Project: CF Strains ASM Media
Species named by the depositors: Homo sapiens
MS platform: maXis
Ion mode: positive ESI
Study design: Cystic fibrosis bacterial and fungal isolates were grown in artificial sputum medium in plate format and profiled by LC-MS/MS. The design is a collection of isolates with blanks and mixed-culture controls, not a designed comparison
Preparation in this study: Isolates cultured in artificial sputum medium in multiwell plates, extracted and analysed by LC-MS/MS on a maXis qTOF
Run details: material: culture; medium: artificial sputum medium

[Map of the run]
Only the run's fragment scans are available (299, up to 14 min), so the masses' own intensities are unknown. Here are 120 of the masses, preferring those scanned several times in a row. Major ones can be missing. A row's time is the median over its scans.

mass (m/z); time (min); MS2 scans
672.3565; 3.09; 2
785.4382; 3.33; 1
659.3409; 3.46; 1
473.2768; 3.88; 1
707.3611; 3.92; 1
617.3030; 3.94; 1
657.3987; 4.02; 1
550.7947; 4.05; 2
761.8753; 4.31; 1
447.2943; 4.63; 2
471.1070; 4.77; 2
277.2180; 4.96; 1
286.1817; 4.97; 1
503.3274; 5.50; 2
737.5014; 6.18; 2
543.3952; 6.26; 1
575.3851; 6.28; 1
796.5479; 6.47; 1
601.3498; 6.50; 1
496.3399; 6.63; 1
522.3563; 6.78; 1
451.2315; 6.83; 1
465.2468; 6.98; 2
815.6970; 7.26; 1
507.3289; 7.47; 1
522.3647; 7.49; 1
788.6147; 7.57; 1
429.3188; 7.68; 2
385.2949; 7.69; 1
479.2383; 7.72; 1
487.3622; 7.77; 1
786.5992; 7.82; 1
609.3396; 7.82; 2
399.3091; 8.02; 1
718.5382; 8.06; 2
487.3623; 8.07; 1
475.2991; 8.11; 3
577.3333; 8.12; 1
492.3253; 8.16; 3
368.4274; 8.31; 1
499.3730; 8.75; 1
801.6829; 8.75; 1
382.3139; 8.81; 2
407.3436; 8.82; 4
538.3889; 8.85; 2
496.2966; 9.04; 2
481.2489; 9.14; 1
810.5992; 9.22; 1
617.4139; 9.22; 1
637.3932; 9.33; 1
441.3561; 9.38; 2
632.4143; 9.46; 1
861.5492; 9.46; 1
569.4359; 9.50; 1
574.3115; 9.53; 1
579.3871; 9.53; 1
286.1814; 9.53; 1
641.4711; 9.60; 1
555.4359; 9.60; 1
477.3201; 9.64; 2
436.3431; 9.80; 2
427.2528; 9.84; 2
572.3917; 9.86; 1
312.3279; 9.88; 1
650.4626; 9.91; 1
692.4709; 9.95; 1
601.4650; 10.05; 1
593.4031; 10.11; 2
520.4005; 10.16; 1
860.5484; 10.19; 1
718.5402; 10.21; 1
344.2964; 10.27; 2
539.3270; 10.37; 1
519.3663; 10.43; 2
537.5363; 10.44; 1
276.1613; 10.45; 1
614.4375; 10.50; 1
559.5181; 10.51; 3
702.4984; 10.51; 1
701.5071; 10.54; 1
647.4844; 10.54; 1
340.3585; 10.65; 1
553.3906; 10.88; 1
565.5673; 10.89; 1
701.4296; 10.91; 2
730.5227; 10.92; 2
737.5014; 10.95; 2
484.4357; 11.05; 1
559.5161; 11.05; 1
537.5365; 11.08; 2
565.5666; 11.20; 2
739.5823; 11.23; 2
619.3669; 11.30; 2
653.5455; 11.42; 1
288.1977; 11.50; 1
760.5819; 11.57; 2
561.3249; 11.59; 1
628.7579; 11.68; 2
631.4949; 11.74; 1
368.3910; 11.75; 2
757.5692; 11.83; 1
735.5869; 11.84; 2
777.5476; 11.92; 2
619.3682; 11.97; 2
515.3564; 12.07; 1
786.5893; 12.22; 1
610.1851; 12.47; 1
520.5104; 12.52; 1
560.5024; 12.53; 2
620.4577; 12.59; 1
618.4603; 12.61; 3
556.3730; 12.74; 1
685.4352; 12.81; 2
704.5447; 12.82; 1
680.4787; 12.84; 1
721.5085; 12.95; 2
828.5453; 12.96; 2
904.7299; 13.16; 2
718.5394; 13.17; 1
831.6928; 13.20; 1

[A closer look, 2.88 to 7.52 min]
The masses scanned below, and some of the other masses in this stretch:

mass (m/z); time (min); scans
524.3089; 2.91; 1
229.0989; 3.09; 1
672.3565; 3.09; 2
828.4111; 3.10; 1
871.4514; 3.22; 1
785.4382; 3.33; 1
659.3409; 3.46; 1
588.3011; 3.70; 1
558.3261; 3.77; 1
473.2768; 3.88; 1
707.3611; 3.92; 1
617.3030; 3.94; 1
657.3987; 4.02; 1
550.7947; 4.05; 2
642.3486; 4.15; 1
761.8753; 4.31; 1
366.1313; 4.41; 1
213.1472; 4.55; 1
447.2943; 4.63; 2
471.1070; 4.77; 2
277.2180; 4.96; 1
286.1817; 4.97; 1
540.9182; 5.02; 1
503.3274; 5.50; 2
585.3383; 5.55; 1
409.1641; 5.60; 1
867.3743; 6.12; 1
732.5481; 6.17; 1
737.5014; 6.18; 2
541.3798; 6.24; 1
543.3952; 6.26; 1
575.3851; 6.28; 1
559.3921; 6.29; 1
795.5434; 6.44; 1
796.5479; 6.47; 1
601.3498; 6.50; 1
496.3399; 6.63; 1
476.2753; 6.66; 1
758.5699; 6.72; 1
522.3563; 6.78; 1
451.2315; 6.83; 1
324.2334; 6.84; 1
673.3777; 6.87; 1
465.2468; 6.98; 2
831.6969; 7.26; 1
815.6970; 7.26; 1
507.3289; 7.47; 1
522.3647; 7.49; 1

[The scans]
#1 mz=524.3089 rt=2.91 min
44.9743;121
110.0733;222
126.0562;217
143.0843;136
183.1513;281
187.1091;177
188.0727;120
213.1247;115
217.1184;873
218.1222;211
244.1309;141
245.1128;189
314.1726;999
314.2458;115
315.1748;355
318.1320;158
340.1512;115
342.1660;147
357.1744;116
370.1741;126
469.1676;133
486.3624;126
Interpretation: Best ion formula, uncertain: C25H42N5O7+. The call may need more than this one scan. (p = 0.55)

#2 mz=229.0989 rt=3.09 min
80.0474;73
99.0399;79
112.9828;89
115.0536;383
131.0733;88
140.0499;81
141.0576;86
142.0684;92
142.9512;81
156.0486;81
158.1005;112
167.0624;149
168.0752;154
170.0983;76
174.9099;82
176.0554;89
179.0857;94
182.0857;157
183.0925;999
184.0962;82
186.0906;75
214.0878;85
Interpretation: Precursor loses CH2O2 to 183.0925. Ion C13H13N2O2+, likely [M+H]+ of C13H12N2O2; structure open. This scan alone may not settle the call. (p = 0.76)

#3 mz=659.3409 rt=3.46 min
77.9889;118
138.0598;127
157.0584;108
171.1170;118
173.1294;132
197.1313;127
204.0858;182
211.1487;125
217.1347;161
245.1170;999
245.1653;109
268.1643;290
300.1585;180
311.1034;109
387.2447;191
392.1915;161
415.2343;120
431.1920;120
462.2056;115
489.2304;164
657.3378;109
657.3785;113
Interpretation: Best ion formula, uncertain: C32H47N6O9+. (p = 0.57).
Ranked candidates for C32H46N6O9 [M+H]+:
CC(NC(=O)C(N)C(C)C)C(=O)N1CCCC1C(=O)NC(Cc1ccccc1)C(=O)N1CCCC1C(=O)NC(CCC(=O)O)C(=O)O (0.20)
something else (0.80)

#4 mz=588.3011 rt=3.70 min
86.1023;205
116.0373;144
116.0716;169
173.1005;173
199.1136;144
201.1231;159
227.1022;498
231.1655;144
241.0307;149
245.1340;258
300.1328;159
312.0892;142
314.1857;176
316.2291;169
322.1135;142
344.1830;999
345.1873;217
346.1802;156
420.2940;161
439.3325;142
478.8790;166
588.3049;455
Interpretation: Ion C29H42N5O8+, likely [M+H]+ of C29H41N5O8; structure open. (p = 0.91). Likely class: Polypeptides. This scan alone may not settle the call.
Ranked candidates for C29H41N5O8 [M+H]+:
CC(C)C(NC(=O)C(CCC(=O)O)NC(=O)C1CCCN1C(=O)C(Cc1ccccc1)NC(=O)C1CCCN1)C(=O)O (in silico) (0.16)
something else (0.84)

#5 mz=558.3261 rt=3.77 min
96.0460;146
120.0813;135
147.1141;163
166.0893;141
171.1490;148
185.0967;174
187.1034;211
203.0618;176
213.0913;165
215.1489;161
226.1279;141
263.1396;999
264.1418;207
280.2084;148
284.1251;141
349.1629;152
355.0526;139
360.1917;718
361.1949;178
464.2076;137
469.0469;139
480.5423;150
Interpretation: Best ion formula, uncertain: C29H44N5O6+. The call may need more than this one scan. (p = 0.63).
Ranked candidates for C29H43N5O6 [M+H]+:
CC(C)C(N)C(=O)NC(C(=O)N1CCCC1C(=O)N1CCCC1C(=O)NC(Cc1ccccc1)C(=O)O)C(C)C (0.35)
something else (0.65)

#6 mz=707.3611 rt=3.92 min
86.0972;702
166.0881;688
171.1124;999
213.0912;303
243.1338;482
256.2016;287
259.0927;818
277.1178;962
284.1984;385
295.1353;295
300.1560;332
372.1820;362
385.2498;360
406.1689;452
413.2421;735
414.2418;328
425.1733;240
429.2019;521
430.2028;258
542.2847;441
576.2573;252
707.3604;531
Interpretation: Best ion formula, uncertain: C33H51N6O11+. (p = 0.60).
Ranked candidates for C33H50N6O11 [M+H]+:
CCC(C)C(NC(=O)C(CCCCNC(C)=O)NC(=O)C(CCC(=O)O)NC(=O)CCC(N)C(=O)O)C(=O)NC(Cc1ccccc1)C(=O)O (in silico) (0.05)
CCC(C)C(N)C(=O)NC(CCC(=O)O)C(=O)NC(Cc1ccccc1)C(=O)NC(CC(=O)O)C(=O)NC(C)C(=O)NC(CC(C)C)C(=O)O (0.05)
CC(C)C(NC(=O)C(CC(=O)O)NC(=O)C(NC(=O)C(NC(=O)C(CCC(=O)O)NC(=O)C(N)Cc1ccccc1)C(C)C)C(C)C)C(=O)O (0.04)
something else (0.86)

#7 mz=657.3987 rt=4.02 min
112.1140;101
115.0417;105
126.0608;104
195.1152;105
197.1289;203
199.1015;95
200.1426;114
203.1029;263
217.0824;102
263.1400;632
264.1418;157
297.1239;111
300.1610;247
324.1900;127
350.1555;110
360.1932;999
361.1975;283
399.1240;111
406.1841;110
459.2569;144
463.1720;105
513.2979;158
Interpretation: Best ion formula, uncertain: C34H53N6O7+. (p = 0.54).
Ranked candidates for C34H52N6O7 [M+H]+:
CC(C)C(N)C(=O)NC(C(=O)NC(C(=O)N1CCCC1C(=O)N1CCCC1C(=O)NC(Cc1ccccc1)C(=O)O)C(C)C)C(C)C (0.20)
something else (0.80)

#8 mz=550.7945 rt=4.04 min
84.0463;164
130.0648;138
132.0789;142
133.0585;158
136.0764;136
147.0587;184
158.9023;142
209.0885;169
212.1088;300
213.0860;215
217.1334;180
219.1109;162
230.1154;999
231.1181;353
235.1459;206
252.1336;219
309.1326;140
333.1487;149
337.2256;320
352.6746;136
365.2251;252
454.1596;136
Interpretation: Small ions: 130.0648 C9H8N+. Formula: undetermined. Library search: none.

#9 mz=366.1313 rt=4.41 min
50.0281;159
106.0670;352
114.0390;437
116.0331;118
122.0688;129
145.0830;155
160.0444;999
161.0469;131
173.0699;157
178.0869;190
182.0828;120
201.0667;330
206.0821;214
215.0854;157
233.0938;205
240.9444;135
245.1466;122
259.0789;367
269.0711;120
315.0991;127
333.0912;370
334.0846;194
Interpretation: Best ion formula, uncertain: C19H21NNaO5+.

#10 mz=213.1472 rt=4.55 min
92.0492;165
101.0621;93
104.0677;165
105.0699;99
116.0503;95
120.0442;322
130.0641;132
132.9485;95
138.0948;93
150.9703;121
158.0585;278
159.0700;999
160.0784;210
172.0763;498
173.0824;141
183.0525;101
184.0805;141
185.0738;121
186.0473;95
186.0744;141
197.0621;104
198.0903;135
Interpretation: Formula: undetermined. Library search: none.

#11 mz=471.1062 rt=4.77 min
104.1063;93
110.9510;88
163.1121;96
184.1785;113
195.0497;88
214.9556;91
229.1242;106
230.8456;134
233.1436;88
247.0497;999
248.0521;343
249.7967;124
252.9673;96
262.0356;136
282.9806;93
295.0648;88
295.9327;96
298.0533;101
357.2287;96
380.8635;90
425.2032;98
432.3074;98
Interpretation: The ion is C26H16N4NaO4+. This scan alone may not settle the call. (p = 0.96)

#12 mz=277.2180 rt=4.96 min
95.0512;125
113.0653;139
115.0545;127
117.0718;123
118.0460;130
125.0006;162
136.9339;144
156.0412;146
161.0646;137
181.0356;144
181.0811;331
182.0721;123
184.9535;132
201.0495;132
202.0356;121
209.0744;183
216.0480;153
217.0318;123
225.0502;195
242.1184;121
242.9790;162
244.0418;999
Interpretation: Formula: undetermined. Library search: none.

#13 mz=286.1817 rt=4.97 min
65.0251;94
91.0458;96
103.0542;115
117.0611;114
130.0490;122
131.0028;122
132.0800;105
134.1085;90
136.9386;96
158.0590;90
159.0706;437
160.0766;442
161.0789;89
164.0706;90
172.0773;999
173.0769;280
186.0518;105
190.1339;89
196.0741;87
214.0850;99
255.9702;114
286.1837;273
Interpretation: Ion C18H24NO2+, likely [M+H]+ of C18H23NO2; structure open.

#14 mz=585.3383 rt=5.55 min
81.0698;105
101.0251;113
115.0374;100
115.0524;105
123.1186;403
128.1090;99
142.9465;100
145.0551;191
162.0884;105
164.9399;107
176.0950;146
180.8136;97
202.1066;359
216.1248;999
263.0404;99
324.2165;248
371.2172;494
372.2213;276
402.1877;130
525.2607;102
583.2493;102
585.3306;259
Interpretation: Small ions: 81.0698 C6H9+. Formula: undetermined. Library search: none.

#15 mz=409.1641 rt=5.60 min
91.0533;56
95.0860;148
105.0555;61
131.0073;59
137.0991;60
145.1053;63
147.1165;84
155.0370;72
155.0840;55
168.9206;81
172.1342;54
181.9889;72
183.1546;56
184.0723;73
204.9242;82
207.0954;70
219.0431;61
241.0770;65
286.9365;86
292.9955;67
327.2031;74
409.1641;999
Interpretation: Small ions: 172.1342 C9H18NO2+, 95.0860 C7H11+. Formula: undetermined. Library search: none.

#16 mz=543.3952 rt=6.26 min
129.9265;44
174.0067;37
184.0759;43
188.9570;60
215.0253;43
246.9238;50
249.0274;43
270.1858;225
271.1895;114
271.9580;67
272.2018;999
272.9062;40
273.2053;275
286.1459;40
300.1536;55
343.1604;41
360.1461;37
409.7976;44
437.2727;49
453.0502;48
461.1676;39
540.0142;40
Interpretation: Best ion formula, uncertain: C36H51N2O2+. This scan alone may not settle the call. (p = 0.83)

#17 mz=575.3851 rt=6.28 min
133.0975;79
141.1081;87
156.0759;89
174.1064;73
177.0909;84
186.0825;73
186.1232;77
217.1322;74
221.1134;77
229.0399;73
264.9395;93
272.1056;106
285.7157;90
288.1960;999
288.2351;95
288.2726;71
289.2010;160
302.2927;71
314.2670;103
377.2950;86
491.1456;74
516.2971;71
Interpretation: Best ion formula, uncertain: C36H51N2O4+. Another ion of the same compound would help confirm this. (p = 0.54)

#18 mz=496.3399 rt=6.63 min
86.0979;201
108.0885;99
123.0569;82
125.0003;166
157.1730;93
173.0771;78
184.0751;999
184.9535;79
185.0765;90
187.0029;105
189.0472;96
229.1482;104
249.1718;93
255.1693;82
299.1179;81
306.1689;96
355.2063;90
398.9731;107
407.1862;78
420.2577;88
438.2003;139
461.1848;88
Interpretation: Best ion formula, uncertain: C24H51NO7P+. (p = 0.86)

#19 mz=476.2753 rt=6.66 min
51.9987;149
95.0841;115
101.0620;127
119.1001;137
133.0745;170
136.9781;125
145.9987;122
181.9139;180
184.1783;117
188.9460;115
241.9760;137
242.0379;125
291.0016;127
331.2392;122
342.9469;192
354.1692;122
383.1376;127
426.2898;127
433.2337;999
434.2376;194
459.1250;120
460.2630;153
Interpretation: A weak lead: LPE 16:0, C21H44NO7P, [M+Na]+.

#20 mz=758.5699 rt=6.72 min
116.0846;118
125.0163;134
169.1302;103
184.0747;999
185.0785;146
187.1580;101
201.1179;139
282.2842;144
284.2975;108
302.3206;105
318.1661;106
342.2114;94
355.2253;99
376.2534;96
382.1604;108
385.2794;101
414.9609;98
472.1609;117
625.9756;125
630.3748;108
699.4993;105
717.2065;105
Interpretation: Precursor loses C3H9N to 699.4993. Ion C42H81NO8P+, likely [M+H]+ of C42H80NO8P; structure open. (p = 0.74) Likely class: Glycerophospholipids.

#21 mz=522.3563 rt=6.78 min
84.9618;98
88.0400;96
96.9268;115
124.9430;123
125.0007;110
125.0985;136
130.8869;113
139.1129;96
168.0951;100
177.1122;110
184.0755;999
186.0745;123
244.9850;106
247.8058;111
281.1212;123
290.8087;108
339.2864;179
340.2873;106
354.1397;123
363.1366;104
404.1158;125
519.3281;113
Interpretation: Best ion formula, uncertain: C26H53NO7P+.

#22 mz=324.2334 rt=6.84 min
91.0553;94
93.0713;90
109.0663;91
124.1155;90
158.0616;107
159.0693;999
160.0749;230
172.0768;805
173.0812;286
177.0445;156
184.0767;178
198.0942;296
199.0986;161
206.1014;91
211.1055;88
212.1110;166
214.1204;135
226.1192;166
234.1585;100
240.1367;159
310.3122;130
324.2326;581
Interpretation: Best ion formula, uncertain: C22H30NO+. (p = 0.57)

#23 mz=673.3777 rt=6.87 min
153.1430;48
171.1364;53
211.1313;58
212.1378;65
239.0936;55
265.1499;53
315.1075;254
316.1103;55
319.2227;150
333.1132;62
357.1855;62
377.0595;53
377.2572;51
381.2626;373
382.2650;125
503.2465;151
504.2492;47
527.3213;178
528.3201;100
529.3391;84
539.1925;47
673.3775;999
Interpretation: Precursor loses C6H10O4 to 527.3213. Ion C32H58NaO13+, likely [M+Na]+ of C32H58O13; structure open. (p = 0.70).
Ranked candidates for C32H58O13 [M+Na]+:
Rha-Rha-C10-C10, CCCCCCCC(CC(=O)O)OC(=O)CC(CCCCCCC)OC1OC(C)C(O)C(O)C1OC1OC(C)C(O)C(O)C1O (0.38)
CCCCCCCC(CC(=O)O)OC(=O)CC(CCCCCCC)OC1OC(C)C(O)C(OC2OC(C)C(O)C(O)C2O)C1O (0.13)
CCCCCC(C)C(CC(=O)O)OC(=O)CC(OC1OC(C)C(O)C(O)C1OC1OC(C)C(O)C(O)C1O)C(C)CCCCC (0.08)
something else (0.41)

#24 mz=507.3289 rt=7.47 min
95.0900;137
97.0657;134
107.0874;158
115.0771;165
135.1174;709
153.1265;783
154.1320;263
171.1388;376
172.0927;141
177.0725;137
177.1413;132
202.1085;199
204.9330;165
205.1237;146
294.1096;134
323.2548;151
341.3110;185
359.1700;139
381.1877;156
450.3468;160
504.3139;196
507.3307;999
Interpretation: Best ion formula, uncertain: C27H48NaO7+. Another ion of the same compound would help confirm this.

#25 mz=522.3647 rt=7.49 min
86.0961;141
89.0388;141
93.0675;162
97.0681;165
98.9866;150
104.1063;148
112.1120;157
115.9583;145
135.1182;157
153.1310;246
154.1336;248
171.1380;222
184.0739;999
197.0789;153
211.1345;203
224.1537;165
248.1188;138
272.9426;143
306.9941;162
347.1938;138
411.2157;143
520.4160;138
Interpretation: Small ions: 135.1182 C10H15+, 112.1120 C7H14N+, 104.1063 C5H14NO+, 89.0388 C7H5+, 86.0961 C5H12N+. Formula: undetermined. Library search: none.

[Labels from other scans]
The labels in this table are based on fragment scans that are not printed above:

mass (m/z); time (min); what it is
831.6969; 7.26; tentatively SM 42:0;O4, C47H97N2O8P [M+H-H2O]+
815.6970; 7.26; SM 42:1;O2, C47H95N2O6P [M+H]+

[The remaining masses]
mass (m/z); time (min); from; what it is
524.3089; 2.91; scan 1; tentatively C25H42N5O7+
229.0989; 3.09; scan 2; probably C13H12N2O2 [M+H]+
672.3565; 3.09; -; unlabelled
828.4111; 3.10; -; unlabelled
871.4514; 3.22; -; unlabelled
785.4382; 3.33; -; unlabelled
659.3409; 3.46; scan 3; tentatively C32H47N6O9+
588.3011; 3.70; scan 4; probably C29H41N5O8 [M+H]+
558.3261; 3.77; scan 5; tentatively C29H44N5O6+
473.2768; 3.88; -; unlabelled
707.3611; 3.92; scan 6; tentatively C33H51N6O11+
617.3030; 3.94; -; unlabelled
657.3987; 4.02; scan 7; tentatively C34H53N6O7+
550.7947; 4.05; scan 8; unlabelled
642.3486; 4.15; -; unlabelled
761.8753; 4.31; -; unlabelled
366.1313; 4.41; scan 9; tentatively C19H21NNaO5+
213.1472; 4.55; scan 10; unlabelled
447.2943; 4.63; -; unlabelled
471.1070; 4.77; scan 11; probably C26H16N4NaO4+
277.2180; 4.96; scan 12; unlabelled
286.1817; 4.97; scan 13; probably C18H23NO2 [M+H]+
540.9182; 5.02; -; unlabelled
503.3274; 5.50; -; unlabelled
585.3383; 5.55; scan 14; unlabelled
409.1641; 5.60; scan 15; unlabelled
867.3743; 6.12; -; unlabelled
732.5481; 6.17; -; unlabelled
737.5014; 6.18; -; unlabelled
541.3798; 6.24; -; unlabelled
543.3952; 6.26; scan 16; tentatively C36H51N2O2+
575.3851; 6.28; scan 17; tentatively C36H51N2O4+
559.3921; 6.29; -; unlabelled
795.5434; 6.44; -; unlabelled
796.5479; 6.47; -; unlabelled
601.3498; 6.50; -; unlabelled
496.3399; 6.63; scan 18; tentatively C24H51NO7P+
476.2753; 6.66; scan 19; tentatively LPE 16:0, C21H44NO7P [M+Na]+
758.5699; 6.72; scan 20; probably C42H80NO8P [M+H]+
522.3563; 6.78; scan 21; tentatively C26H53NO7P+
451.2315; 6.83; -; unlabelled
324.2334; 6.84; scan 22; tentatively C22H30NO+
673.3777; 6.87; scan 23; probably C32H58O13 [M+Na]+
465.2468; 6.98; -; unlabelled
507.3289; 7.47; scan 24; tentatively C27H48NaO7+
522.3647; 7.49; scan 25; unlabelled